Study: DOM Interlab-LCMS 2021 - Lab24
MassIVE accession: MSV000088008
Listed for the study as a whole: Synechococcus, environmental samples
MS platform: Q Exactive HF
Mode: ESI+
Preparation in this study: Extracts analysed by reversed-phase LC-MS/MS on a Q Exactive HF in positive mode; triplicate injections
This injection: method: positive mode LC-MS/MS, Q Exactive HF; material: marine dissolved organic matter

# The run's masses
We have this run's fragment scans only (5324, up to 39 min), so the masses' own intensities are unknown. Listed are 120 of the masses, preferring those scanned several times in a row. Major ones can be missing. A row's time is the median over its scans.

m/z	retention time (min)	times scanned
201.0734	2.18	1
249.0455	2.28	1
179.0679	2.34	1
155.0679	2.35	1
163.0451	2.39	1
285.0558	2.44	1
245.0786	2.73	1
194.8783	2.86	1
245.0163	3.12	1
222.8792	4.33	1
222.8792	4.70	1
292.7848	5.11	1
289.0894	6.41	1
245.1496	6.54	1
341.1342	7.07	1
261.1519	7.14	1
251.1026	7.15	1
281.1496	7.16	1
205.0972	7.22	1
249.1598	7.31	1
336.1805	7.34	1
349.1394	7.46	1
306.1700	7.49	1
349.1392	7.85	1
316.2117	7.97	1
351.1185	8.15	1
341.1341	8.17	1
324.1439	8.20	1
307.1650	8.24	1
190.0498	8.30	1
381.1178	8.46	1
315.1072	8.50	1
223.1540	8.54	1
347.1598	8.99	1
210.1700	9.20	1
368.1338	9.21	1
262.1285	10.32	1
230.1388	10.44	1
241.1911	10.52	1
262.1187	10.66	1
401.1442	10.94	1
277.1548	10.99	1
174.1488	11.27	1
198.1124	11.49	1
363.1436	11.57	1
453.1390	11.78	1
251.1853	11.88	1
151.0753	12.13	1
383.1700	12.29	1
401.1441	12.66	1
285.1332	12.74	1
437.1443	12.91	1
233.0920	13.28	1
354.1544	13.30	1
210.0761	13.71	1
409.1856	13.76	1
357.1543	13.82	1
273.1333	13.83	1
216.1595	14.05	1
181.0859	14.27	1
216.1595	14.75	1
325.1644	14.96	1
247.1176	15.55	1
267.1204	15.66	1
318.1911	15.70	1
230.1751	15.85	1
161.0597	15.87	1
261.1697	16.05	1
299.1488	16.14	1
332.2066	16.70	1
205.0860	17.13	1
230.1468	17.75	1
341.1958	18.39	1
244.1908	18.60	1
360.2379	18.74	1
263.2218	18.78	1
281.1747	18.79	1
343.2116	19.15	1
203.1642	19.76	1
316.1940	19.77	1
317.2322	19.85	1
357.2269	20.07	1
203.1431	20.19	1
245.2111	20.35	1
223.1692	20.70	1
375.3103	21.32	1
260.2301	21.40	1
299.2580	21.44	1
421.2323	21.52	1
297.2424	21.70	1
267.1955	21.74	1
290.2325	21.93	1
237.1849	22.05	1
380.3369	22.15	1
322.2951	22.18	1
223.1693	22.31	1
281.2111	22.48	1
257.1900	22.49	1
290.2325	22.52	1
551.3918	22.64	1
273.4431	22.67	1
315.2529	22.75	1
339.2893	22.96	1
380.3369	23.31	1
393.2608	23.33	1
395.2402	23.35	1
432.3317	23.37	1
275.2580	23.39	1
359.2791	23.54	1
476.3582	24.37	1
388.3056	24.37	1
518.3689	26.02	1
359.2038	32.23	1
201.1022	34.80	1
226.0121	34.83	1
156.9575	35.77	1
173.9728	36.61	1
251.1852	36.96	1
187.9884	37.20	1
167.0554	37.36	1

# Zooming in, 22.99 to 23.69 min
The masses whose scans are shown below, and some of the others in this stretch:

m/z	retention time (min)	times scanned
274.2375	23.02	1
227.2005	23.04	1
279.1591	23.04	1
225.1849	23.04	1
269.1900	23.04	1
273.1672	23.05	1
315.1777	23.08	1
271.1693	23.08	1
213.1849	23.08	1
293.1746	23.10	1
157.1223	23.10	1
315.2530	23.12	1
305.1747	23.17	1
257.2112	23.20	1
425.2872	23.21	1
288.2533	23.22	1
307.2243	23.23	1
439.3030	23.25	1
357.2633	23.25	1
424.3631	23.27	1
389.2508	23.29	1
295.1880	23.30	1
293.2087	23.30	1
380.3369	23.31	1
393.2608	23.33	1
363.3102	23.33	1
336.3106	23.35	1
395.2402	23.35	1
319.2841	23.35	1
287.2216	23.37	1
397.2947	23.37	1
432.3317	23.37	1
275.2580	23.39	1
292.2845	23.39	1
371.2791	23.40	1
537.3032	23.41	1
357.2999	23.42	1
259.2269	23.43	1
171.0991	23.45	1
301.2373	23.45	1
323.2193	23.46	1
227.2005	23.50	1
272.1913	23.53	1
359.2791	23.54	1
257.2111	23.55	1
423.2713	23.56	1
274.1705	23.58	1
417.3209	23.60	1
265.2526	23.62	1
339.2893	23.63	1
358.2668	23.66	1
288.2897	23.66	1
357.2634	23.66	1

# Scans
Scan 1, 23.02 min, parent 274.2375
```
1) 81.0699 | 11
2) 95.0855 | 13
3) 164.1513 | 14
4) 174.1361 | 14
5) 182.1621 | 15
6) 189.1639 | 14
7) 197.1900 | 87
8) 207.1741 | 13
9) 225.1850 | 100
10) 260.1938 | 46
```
C15H32NO3+; most likely C15H28O3 as [M+NH4]+. No structure assigned.
Assigned peaks: 81.0699 C6H9+ | 95.0855 C7H11+ | 189.1639 C14H21+ | 197.1900 C13H25O+ (C2H7NO2 lost) | 207.1741 C14H23O+ | 225.1850 C14H25O2+

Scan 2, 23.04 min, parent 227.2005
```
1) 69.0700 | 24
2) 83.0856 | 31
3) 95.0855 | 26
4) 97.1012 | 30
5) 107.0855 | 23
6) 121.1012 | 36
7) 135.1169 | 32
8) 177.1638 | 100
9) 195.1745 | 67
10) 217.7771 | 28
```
Ion formula C14H27O2+; adduct and structure open.
Assigned peaks: 69.0700 C5H9+ (C9H18O2 lost) | 83.0856 C6H11+ (C8H16O2 lost) | 95.0855 C7H11+ (C7H16O2 lost) | 97.1012 C7H13+ (C7H14O2 lost) | 107.0855 C8H11+ | 121.1012 C9H13+ | 177.1638 C13H21+ | 195.1745 C13H23O+ (CH4O lost)

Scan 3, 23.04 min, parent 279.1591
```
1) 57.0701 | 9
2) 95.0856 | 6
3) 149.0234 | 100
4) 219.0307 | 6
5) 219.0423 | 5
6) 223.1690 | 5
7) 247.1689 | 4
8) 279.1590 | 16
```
Tentatively Dibutyl phthalate, CCCCOC(=O)c1ccccc1C(=O)OCCCC or a related isomer (C16H22O4, [M+H]+).
Assigned peaks: 57.0701 C4H9+ | 95.0856 C7H11+ (C9H12O4 lost) | 149.0234 C8H5O3+ (C8H18O lost) | 223.1690 C14H23O2+ (C2O2 lost) | 279.1590 C16H23O4+ (precursor)

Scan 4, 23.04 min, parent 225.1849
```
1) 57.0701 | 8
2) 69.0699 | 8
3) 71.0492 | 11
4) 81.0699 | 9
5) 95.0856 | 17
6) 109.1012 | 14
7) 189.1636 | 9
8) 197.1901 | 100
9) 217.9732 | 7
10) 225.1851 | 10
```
Ion formula C14H25O2+; adduct and structure open.
Assigned peaks: 57.0701 C4H9+ (C10H16O2 lost) | 69.0699 C5H9+ (C9H16O2 lost) | 71.0492 C4H7O+ (C10H18O lost) | 81.0699 C6H9+ (C8H16O2 lost) | 95.0856 C7H11+ (C7H14O2 lost) | 109.1012 C8H13+ (C6H12O2 lost) | 189.1636 C14H21+ (2 H2O lost) | 197.1901 C13H25O+ (CO lost) | 225.1851 C14H25O2+ (precursor)

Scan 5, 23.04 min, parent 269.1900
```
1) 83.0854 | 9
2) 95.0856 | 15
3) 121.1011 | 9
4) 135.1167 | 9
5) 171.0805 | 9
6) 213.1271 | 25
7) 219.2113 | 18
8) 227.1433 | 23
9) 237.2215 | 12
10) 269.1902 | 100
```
Ion formula C19H25O+; adduct and structure open.
Assigned peaks: 83.0854 C6H11+ (C13H14O lost) | 95.0856 C7H11+ (C12H14O lost) | 121.1011 C9H13+ (C10H12O lost) | 135.1167 C10H15+ (C9H10O lost) | 171.0805 C12H11O+ (C7H14 lost) | 213.1271 C15H17O+ (C4H8 lost) | 227.1433 C16H19O+ (C3H6 lost) | 269.1902 C19H25O+ (precursor)

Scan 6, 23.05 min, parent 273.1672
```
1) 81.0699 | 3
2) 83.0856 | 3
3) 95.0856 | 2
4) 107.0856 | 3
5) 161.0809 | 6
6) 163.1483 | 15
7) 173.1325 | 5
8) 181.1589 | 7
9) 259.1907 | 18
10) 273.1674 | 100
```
Fragments with one fitting formula: 173.1325 C13H17+, 163.1483 C12H19+, 107.0856 C8H11+, 95.0856 C7H11+, 83.0856 C6H11+, 81.0699 C6H9+.

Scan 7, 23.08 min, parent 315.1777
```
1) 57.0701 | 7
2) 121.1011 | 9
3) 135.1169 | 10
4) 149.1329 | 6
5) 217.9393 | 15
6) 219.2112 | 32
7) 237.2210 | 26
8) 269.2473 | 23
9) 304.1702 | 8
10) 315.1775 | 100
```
Fragments with one fitting formula: 149.1329 C11H17+, 135.1169 C10H15+, 121.1011 C9H13+, 57.0701 C4H9+.

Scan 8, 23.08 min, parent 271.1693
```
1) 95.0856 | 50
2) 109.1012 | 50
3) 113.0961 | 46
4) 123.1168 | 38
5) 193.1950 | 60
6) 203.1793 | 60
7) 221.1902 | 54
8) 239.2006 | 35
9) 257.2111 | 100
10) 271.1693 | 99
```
Ion formula probably C18H23O2+.
Assigned peaks: 95.0856 C7H11+ (C11H12O2 lost) | 109.1012 C8H13+ (C10H10O2 lost) | 113.0961 C7H13O+ (C11H10O lost) | 123.1168 C9H15+ (C9H8O2 lost) | 271.1693 C18H23O2+ (precursor)

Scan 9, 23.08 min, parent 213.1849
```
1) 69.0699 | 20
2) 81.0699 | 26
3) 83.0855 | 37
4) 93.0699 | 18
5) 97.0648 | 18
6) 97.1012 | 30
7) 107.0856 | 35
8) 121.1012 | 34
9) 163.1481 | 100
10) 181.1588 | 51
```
Ion formula C13H25O2+; adduct and structure open.
Candidates for C13H26O3 [M+H-H2O]+, with the chance of each: methyl 5-hydroxydodecanoate, CCCCCCCC(O)CCCC(=O)OC, p=0.07 | methyl 10-hydroxydodecanoate, CCC(O)CCCCCCCCC(=O)OC, p=0.05 | methyl 4-hydroxydodecanoate, CCCCCCCCC(O)CCC(=O)OC, p=0.03 | none of these, p=0.85
Assigned peaks: 69.0699 C5H9+ (C8H16O2 lost) | 81.0699 C6H9+ (C7H16O2 lost) | 83.0855 C6H11+ (C7H14O2 lost) | 93.0699 C7H9+ | 97.0648 C6H9O+ (C7H16O lost) | 97.1012 C7H13+ (C6H12O2 lost) | 107.0856 C8H11+ | 163.1481 C12H19+ | 181.1588 C12H21O+ (CH4O lost)

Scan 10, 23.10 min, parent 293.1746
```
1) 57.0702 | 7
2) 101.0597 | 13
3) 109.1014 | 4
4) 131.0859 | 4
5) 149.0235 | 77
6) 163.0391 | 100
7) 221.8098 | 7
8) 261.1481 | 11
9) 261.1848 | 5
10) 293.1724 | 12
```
C17H25O4+; most likely C17H24O4 as [M+H]+. No structure assigned.
Assigned peaks: 57.0702 C4H9+ | 101.0597 C5H9O2+ (C12H16O2 lost) | 109.1014 C8H13+ (C9H12O4 lost) | 131.0859 C10H11+ (C7H14O4 lost) | 149.0235 C8H5O3+ (C9H20O lost) | 163.0391 C9H7O3+ (C8H18O lost) | 261.1481 C16H21O3+ (CH4O lost) | 293.1724 C17H25O4+ (precursor)

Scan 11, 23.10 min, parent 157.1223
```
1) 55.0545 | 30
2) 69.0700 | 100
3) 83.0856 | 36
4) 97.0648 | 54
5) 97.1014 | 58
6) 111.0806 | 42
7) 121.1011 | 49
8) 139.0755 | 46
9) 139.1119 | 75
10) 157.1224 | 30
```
C9H17O2+; most likely C9H16O2 as [M+H]+. No structure assigned.
Candidates for C9H16O2 [M+H]+, with the chance of each: Hept-trans-2-en-1-yl acetate, CCCCC=CCOC(C)=O, p=0.03 | hex-2-en-1-yl propanoate, CCCC=CCOC(=O)CC, p=0.03 | Delta-nonalactone, CCCCC1CCCC(=O)O1, p=0.03 | Allyl hexanoate, C=CCOC(=O)CCCCC, p=0.03 | none of these, p=0.88
Assigned peaks: 55.0545 C4H7+ (C5H10O2 lost) | 69.0700 C5H9+ (C4H8O2 lost) | 83.0856 C6H11+ (C3H6O2 lost) | 97.0648 C6H9O+ (C3H8O lost) | 97.1014 C7H13+ (C2H4O2 lost) | 111.0806 C7H11O+ (C2H6O lost) | 121.1011 C9H13+ (2 H2O lost) | 139.1119 C9H15O+ (H2O lost) | 157.1224 C9H17O2+ (precursor)

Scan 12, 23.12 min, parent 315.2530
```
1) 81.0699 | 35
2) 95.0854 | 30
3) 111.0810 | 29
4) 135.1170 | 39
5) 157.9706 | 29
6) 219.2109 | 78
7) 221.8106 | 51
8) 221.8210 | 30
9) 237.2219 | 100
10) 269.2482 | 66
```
C18H35O4+; most likely C18H34O4 as [M+H]+. No structure assigned.
Assigned peaks: 81.0699 C6H9+ | 95.0854 C7H11+ | 111.0810 C7H11O+ | 135.1170 C10H15+ | 219.2109 C16H27+ | 237.2219 C16H29O+ (C2H6O3 lost) | 269.2482 C17H33O2+ (CH2O2 lost)

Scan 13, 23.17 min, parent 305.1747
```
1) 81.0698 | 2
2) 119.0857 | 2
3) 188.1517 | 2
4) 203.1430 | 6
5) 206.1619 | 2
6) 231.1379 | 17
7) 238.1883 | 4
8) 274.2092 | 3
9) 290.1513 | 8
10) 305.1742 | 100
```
Ion formula C18H25O4+; adduct and structure open.
Assigned peaks: 81.0698 C6H9+ | 119.0857 C9H11+ (C9H14O4 lost) | 203.1430 C14H19O+ (C4H6O3 lost) | 231.1379 C15H19O2+ (C3H6O2 lost) | 290.1513 C17H22O4+• | 305.1742 C18H25O4+ (precursor)

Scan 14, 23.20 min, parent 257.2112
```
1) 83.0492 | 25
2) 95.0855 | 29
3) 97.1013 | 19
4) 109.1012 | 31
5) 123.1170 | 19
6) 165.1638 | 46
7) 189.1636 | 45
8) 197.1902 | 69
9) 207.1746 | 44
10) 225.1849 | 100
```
Ion formula C15H29O3+; adduct and structure open.
Assigned peaks: 83.0492 C5H7O+ (C10H22O2 lost) | 95.0855 C7H11+ (C8H18O3 lost) | 97.1013 C7H13+ (C8H16O3 lost) | 109.1012 C8H13+ (C7H16O3 lost) | 123.1170 C9H15+ (C6H14O3 lost) | 165.1638 C12H21+ (C3H8O3 lost) | 189.1636 C14H21+ | 197.1902 C13H25O+ (C2H4O2 lost) | 207.1746 C14H23O+ | 225.1849 C14H25O2+ (CH4O lost)

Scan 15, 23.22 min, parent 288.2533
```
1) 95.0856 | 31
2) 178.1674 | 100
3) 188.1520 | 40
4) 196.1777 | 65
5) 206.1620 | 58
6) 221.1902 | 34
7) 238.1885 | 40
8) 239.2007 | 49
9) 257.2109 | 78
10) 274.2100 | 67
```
Ion formula C16H34NO3+; adduct and structure open.

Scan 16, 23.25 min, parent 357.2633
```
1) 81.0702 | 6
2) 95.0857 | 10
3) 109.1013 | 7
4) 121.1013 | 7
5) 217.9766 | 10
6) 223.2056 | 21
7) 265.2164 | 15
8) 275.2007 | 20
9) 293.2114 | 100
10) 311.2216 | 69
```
C20H37O5+; most likely C20H36O5 as [M+H]+. No structure assigned.
Assigned peaks: 81.0702 C6H9+ | 95.0857 C7H11+ | 109.1013 C8H13+ | 121.1013 C9H13+ | 223.2056 C15H27O+ (C5H10O4 lost) | 265.2164 C17H29O2+ (C3H8O3 lost) | 275.2007 C18H27O2+ | 293.2114 C18H29O3+ | 311.2216 C18H31O4+ (C2H6O lost)

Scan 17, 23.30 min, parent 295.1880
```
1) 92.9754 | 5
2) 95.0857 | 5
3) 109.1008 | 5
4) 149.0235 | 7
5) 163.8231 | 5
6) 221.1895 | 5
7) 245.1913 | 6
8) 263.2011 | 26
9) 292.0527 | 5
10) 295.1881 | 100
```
Ion formula probably C15H28NaO4+. This ion alone may not settle the call.

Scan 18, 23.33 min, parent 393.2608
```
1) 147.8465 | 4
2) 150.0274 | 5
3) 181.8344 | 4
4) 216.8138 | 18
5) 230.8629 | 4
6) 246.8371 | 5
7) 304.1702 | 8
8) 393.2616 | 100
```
Ion formula C21H38NaO5+; adduct and structure open. This ion alone may not settle the call.

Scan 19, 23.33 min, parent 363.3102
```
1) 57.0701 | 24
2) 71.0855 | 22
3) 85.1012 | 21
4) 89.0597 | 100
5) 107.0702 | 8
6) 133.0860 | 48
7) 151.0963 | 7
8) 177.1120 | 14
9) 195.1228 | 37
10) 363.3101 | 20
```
Neutral formula C20H42O5 ([M+H]+); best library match 3,6,9,12-Tetraoxatetracosan-1-ol, SMILES C(COCCO)OCCOCCOCCCCCCCCCCCC. Chain isomers are possible.
Assigned peaks: 57.0701 C4H9+ | 71.0855 C5H11+ | 85.1012 C6H13+ | 107.0702 C4H11O3+ | 151.0963 C6H15O4+ | 195.1228 C8H19O5+ (C12H24 lost) | 363.3101 C20H43O5+ (precursor)

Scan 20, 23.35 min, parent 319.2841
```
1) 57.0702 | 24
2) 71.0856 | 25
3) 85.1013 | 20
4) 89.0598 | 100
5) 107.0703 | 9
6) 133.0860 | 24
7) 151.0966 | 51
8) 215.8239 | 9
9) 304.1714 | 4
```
[M+H]+ of Triethylene Glycol Monododecyl Ether (C18H38O4); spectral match. CCCCCCCCCCCCOCCOCCOCCO Chain, branch and double-bond positions are not determined.
Assigned peaks: 57.0702 C4H9+ | 71.0856 C5H11+ | 85.1013 C6H13+ | 107.0703 C4H11O3+ | 151.0966 C6H15O4+ (C12H24 lost)

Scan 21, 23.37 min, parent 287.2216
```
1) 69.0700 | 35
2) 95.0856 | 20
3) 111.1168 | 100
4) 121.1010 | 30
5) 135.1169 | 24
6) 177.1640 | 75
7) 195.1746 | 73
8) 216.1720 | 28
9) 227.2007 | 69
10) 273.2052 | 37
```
C16H31O4+; most likely C16H30O4 as [M+H]+. No structure assigned.
Assigned peaks: 69.0700 C5H9+ | 95.0856 C7H11+ (C9H20O4 lost) | 111.1168 C8H15+ (C8H16O4 lost) | 121.1010 C9H13+ | 135.1169 C10H15+ | 177.1640 C13H21+ | 195.1746 C13H23O+ (C3H8O3 lost) | 227.2007 C14H27O2+ (C2H4O2 lost)

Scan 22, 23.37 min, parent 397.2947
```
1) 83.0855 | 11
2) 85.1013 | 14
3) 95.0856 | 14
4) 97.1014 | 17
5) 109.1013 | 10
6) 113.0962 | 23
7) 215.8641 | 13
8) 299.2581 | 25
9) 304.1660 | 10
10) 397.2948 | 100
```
Ion formula C23H41O5+; adduct and structure open.
Assigned peaks: 83.0855 C6H11+ | 85.1013 C6H13+ | 95.0856 C7H11+ | 97.1014 C7H13+ | 109.1013 C8H13+ | 113.0962 C7H13O+ | 299.2581 C18H35O3+ (C5H6O2 lost) | 397.2948 C23H41O5+ (precursor)

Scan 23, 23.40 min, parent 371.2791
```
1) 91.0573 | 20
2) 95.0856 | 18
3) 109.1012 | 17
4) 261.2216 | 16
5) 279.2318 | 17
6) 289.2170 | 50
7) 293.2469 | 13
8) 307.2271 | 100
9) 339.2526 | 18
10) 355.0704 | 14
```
C21H39O5+; most likely C21H38O5 as [M+H]+. No structure assigned.
Assigned peaks: 95.0856 C7H11+ | 109.1012 C8H13+ | 261.2216 C18H29O+ | 279.2318 C18H31O2+ (C3H8O3 lost) | 289.2170 C19H29O2+ | 293.2469 C19H33O2+ (C2H6O3 lost) | 307.2271 C19H31O3+ | 339.2526 C20H35O4+ (CH4O lost)

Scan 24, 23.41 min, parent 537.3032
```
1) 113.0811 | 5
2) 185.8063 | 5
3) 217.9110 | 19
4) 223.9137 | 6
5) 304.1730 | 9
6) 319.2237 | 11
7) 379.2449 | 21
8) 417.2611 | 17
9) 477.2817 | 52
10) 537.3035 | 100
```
C27H46NaO9+; most likely C27H46O9 as [M+Na]+. No structure assigned.
Assigned peaks: 319.2237 C18H32NaO3+ | 379.2449 C20H36NaO5+ (C7H10O4 lost) | 417.2611 C23H38NaO5+ (C4H8O4 lost) | 477.2817 C25H42NaO7+ (C2H4O2 lost) | 537.3035 C27H46NaO9+ (precursor)

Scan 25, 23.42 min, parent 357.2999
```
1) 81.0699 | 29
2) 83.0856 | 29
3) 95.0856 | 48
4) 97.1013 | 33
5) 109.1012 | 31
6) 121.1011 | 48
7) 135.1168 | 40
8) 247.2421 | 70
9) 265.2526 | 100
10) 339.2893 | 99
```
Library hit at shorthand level: MG 18:1 | C21H40O4 | [M+H]+. Double-bond position and branching are not determined.
Assigned peaks: 81.0699 C6H9+ | 83.0856 C6H11+ | 95.0856 C7H11+ | 97.1013 C7H13+ | 109.1012 C8H13+ | 121.1011 C9H13+ | 135.1168 C10H15+ | 247.2421 C18H31+ | 265.2526 C18H33O+ (C3H8O3 lost) | 339.2893 C21H39O3+ (H2O lost)

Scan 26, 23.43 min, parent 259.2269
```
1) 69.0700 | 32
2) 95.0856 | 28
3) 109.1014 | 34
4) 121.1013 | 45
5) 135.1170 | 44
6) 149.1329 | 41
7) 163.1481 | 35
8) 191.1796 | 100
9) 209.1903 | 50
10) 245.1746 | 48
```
C15H31O3+; most likely C15H30O3 as [M+H]+. No structure assigned.
Assigned peaks: 69.0700 C5H9+ (C10H22O3 lost) | 95.0856 C7H11+ | 109.1014 C8H13+ | 121.1013 C9H13+ | 135.1170 C10H15+ | 163.1481 C12H19+ | 191.1796 C14H23+ | 209.1903 C14H25O+

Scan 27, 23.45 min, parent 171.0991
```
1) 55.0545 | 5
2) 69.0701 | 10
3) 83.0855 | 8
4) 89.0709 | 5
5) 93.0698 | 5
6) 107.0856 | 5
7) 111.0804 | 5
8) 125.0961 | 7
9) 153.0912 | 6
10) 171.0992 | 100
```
No annotation.

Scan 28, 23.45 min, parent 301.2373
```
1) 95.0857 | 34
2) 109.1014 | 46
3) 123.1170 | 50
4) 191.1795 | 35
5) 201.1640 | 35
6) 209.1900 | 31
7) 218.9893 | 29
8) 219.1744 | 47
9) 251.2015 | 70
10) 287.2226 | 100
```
C17H33O4+; most likely C17H32O4 as [M+H]+. No structure assigned.
Assigned peaks: 95.0857 C7H11+ | 109.1014 C8H13+ (C9H20O4 lost) | 123.1170 C9H15+ (C8H18O4 lost) | 191.1795 C14H23+ | 201.1640 C15H21+ | 209.1900 C14H25O+ (C3H8O3 lost) | 219.1744 C15H23O+ | 251.2015 C16H27O2+ | 287.2226 C16H31O4+ (CH2 lost)

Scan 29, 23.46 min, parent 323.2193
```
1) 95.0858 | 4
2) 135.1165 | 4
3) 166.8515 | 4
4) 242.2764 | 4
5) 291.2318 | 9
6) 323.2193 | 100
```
Comes out with scan 28, and the two masses fit one molecule, C17H32O4, as [M+H]+ there and [M+Na]+ here. So this ion is probably C17H32NaO4+.

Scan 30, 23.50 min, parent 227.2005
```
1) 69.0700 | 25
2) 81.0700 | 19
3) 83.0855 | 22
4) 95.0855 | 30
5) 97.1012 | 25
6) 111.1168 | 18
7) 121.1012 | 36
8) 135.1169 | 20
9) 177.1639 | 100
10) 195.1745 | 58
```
Ion formula C14H27O2+; adduct and structure open.
Assigned peaks: 69.0700 C5H9+ (C9H18O2 lost) | 81.0700 C6H9+ (C8H18O2 lost) | 83.0855 C6H11+ (C8H16O2 lost) | 95.0855 C7H11+ (C7H16O2 lost) | 97.1012 C7H13+ (C7H14O2 lost) | 111.1168 C8H15+ (C6H12O2 lost) | 121.1012 C9H13+ | 177.1639 C13H21+ | 195.1745 C13H23O+ (CH4O lost)

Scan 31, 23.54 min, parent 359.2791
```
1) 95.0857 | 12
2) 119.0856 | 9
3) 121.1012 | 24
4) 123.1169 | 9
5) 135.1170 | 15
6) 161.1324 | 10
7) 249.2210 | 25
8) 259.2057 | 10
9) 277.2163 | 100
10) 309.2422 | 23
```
C20H39O5+; most likely C20H38O5 as [M+H]+. No structure assigned.
Assigned peaks: 95.0857 C7H11+ | 119.0856 C9H11+ | 121.1012 C9H13+ | 123.1169 C9H15+ | 135.1170 C10H15+ | 161.1324 C12H17+ | 249.2210 C17H29O+ | 259.2057 C18H27O+ | 277.2163 C18H29O2+ | 309.2422 C19H33O3+

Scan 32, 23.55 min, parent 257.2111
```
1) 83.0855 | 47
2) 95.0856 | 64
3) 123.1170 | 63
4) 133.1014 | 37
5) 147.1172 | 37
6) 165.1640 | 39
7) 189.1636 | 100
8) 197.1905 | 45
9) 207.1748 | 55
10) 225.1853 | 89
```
C15H29O3+; most likely C15H28O3 as [M+H]+. No structure assigned.
Assigned peaks: 83.0855 C6H11+ (C9H18O3 lost) | 95.0856 C7H11+ (C8H18O3 lost) | 123.1170 C9H15+ (C6H14O3 lost) | 133.1014 C10H13+ | 165.1640 C12H21+ (C3H8O3 lost) | 189.1636 C14H21+ | 197.1905 C13H25O+ (C2H4O2 lost) | 207.1748 C14H23O+ | 225.1853 C14H25O2+ (CH4O lost)

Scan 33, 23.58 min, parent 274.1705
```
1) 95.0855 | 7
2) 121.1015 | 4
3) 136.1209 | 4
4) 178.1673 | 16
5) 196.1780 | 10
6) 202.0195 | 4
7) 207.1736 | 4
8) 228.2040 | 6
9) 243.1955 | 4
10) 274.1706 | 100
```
No annotation.

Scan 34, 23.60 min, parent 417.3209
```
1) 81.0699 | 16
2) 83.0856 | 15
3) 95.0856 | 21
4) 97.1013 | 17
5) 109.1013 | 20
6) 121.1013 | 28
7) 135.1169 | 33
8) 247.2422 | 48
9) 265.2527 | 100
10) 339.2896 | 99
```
C23H45O6+; most likely C23H44O6 as [M+H]+. No structure assigned.
Assigned peaks: 81.0699 C6H9+ | 83.0856 C6H11+ | 95.0856 C7H11+ | 97.1013 C7H13+ | 109.1013 C8H13+ | 121.1013 C9H13+ | 135.1169 C10H15+ | 265.2527 C18H33O+ (C5H12O5 lost) | 339.2896 C21H39O3+ (C2H6O3 lost)

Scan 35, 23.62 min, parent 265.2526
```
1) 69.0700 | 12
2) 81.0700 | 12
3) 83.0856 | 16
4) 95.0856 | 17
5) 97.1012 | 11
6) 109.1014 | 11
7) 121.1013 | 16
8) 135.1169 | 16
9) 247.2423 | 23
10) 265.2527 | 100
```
Ion formula C18H33O+; adduct and structure open.
Assigned peaks: 69.0700 C5H9+ (C13H24O lost) | 81.0700 C6H9+ (C12H24O lost) | 83.0856 C6H11+ (C12H22O lost) | 95.0856 C7H11+ (C11H22O lost) | 97.1012 C7H13+ (C11H20O lost) | 109.1014 C8H13+ (C10H20O lost) | 121.1013 C9H13+ (C9H20O lost) | 135.1169 C10H15+ (C8H18O lost) | 247.2423 C18H31+ (H2O lost) | 265.2527 C18H33O+ (precursor)

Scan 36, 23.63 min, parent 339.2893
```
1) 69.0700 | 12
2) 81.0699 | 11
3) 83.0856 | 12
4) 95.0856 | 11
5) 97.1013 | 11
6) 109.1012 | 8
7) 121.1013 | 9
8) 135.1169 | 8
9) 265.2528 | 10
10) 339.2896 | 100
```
Ion formula C21H39O3+; adduct and structure open. Class: Glycerolipids.
Assigned peaks: 69.0700 C5H9+ | 81.0699 C6H9+ | 83.0856 C6H11+ | 95.0856 C7H11+ | 97.1013 C7H13+ | 109.1012 C8H13+ | 121.1013 C9H13+ | 135.1169 C10H15+ | 265.2528 C18H33O+ (C3H6O2 lost) | 339.2896 C21H39O3+ (precursor)

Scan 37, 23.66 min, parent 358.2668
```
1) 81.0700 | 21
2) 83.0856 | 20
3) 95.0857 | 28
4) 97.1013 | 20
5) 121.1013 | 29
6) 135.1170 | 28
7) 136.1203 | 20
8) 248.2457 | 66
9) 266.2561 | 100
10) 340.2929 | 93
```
Ion formula C20H37O5+; adduct and structure open. The selected precursor is its M+1 isotope peak.

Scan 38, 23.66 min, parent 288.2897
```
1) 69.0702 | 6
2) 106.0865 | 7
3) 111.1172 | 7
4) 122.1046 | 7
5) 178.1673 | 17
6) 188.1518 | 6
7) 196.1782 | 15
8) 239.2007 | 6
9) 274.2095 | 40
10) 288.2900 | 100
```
Ion formula probably C17H38NO2+. Possibly formed in the source.

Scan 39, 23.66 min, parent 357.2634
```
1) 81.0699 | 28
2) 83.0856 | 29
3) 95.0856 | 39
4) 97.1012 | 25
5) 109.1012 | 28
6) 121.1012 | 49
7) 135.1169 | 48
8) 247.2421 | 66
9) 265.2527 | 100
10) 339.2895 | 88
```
C20H37O5+; most likely C20H36O5 as [M+H]+. No structure assigned.
Assigned peaks: 81.0699 C6H9+ | 83.0856 C6H11+ | 95.0856 C7H11+ | 97.1012 C7H13+ | 109.1012 C8H13+ | 121.1012 C9H13+ | 135.1169 C10H15+ | 247.2421 C18H31+ (C2H6O5 lost) | 265.2527 C18H33O+ (C2H4O4 lost)

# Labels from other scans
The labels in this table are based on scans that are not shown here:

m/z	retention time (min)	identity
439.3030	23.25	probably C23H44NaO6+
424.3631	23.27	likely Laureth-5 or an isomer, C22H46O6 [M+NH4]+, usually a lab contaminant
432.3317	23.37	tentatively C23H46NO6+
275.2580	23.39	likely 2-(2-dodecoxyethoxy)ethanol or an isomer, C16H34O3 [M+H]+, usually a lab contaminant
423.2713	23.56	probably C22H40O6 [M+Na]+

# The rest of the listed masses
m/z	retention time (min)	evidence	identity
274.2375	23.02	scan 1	probably C15H28O3 [M+NH4]+
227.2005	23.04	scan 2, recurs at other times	C14H27O2+ (perhaps background, or a peak's tail)
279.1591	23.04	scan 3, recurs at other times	tentatively Dibutyl phthalate or an isomer, C16H22O4 [M+H]+, usually a lab contaminant (perhaps background, or a peak's tail)
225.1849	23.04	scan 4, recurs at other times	C14H25O2+ (perhaps background, or a peak's tail)
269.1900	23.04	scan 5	C19H25O+
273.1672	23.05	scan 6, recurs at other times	unknown (perhaps background, or a peak's tail)
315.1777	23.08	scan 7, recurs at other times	unknown (perhaps background, or a peak's tail)
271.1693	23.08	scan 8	tentatively C18H23O2+
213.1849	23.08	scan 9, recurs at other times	C13H25O2+ (perhaps background, or a peak's tail)
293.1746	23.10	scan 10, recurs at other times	probably C17H24O4 [M+H]+ (perhaps background, or a peak's tail)
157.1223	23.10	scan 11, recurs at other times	probably C9H16O2 [M+H]+ (perhaps background, or a peak's tail)
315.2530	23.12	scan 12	probably C18H34O4 [M+H]+
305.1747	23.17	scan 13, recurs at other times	C18H25O4+ (perhaps background, or a peak's tail)
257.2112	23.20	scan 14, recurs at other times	C15H29O3+ (perhaps background, or a peak's tail)
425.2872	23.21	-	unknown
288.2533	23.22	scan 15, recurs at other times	probably C16H34NO3+ (perhaps background, or a peak's tail)
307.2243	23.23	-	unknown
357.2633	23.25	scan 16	probably C20H36O5 [M+H]+
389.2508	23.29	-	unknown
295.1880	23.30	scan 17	tentatively C15H28NaO4+
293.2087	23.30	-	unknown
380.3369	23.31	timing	probably [M+NH4]+ of the molecule that gives 363.3102 (putatively 3,6,9,12-Tetraoxatetracosan-1-ol or an isomer), usually a lab contaminant
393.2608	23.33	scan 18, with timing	probably [M+Na]+ of the molecule that gives 371.2791 (C21H38O5)
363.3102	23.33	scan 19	putatively 3,6,9,12-Tetraoxatetracosan-1-ol or an isomer, C20H42O5 [M+H]+, usually a lab contaminant
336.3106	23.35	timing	probably [M+NH4]+ of the molecule that gives 319.2841 (putatively Triethylene Glycol Monododecyl Ether or an isomer), usually a lab contaminant
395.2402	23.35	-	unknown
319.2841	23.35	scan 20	putatively Triethylene Glycol Monododecyl Ether or an isomer, C18H38O4 [M+H]+, usually a lab contaminant
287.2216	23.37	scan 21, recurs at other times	probably C16H30O4 [M+H]+ (perhaps background, or a peak's tail)
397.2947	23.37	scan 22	C23H41O5+
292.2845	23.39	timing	probably [M+NH4]+ of the molecule that gives 275.2580 (likely 2-(2-dodecoxyethoxy)ethanol or an isomer), usually a lab contaminant
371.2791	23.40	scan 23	probably C21H38O5 [M+H]+
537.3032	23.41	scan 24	probably C27H46O9 [M+Na]+
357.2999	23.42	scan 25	putatively MG 18:1, C21H40O4 [M+H]+
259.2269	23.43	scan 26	probably C15H30O3 [M+H]+
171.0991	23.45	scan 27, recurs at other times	unknown (perhaps background, or a peak's tail)
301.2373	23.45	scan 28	probably C17H32O4 [M+H]+
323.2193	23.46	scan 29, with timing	probably [M+Na]+ of the molecule that gives 301.2373 (C17H32O4)
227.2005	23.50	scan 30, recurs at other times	C14H27O2+ (perhaps background, or a peak's tail)
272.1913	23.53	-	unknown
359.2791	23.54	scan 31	probably C20H38O5 [M+H]+
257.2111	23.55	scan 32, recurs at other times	probably C15H28O3 [M+H]+ (perhaps background, or a peak's tail)
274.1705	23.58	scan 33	unknown
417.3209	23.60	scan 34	probably C23H44O6 [M+H]+
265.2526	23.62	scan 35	C18H33O+
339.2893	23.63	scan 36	C21H39O3+
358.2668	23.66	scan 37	perhaps an isotope peak of C20H37O5+
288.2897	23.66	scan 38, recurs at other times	tentatively C17H38NO2+ (perhaps background, or a peak's tail)
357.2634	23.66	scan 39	probably C20H36O5 [M+H]+

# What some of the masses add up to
- At 23.33 min, 2 masses probably come from one molecule, putatively 3,6,9,12-Tetraoxatetracosan-1-ol or an isomer (C20H42O5), usually a lab contaminant: 363.3102 [M+H]+ and 380.3369 [M+NH4]+.
- At 23.35 min, 2 masses probably come from one molecule, putatively Triethylene Glycol Monododecyl Ether or an isomer (C18H38O4), usually a lab contaminant: 319.2841 [M+H]+ and 336.3106 [M+NH4]+.
- At 23.39 min, 2 masses probably come from one molecule, likely 2-(2-dodecoxyethoxy)ethanol or an isomer (C16H34O3), usually a lab contaminant: 275.2580 [M+H]+ and 292.2845 [M+NH4]+.
- At 23.40 min, 2 masses probably come from one molecule, C21H38O5: 371.2791 [M+H]+ and 393.2608 [M+Na]+.
- At 23.45 min, 2 masses probably come from one molecule, C17H32O4: 301.2373 [M+H]+ and 323.2193 [M+Na]+.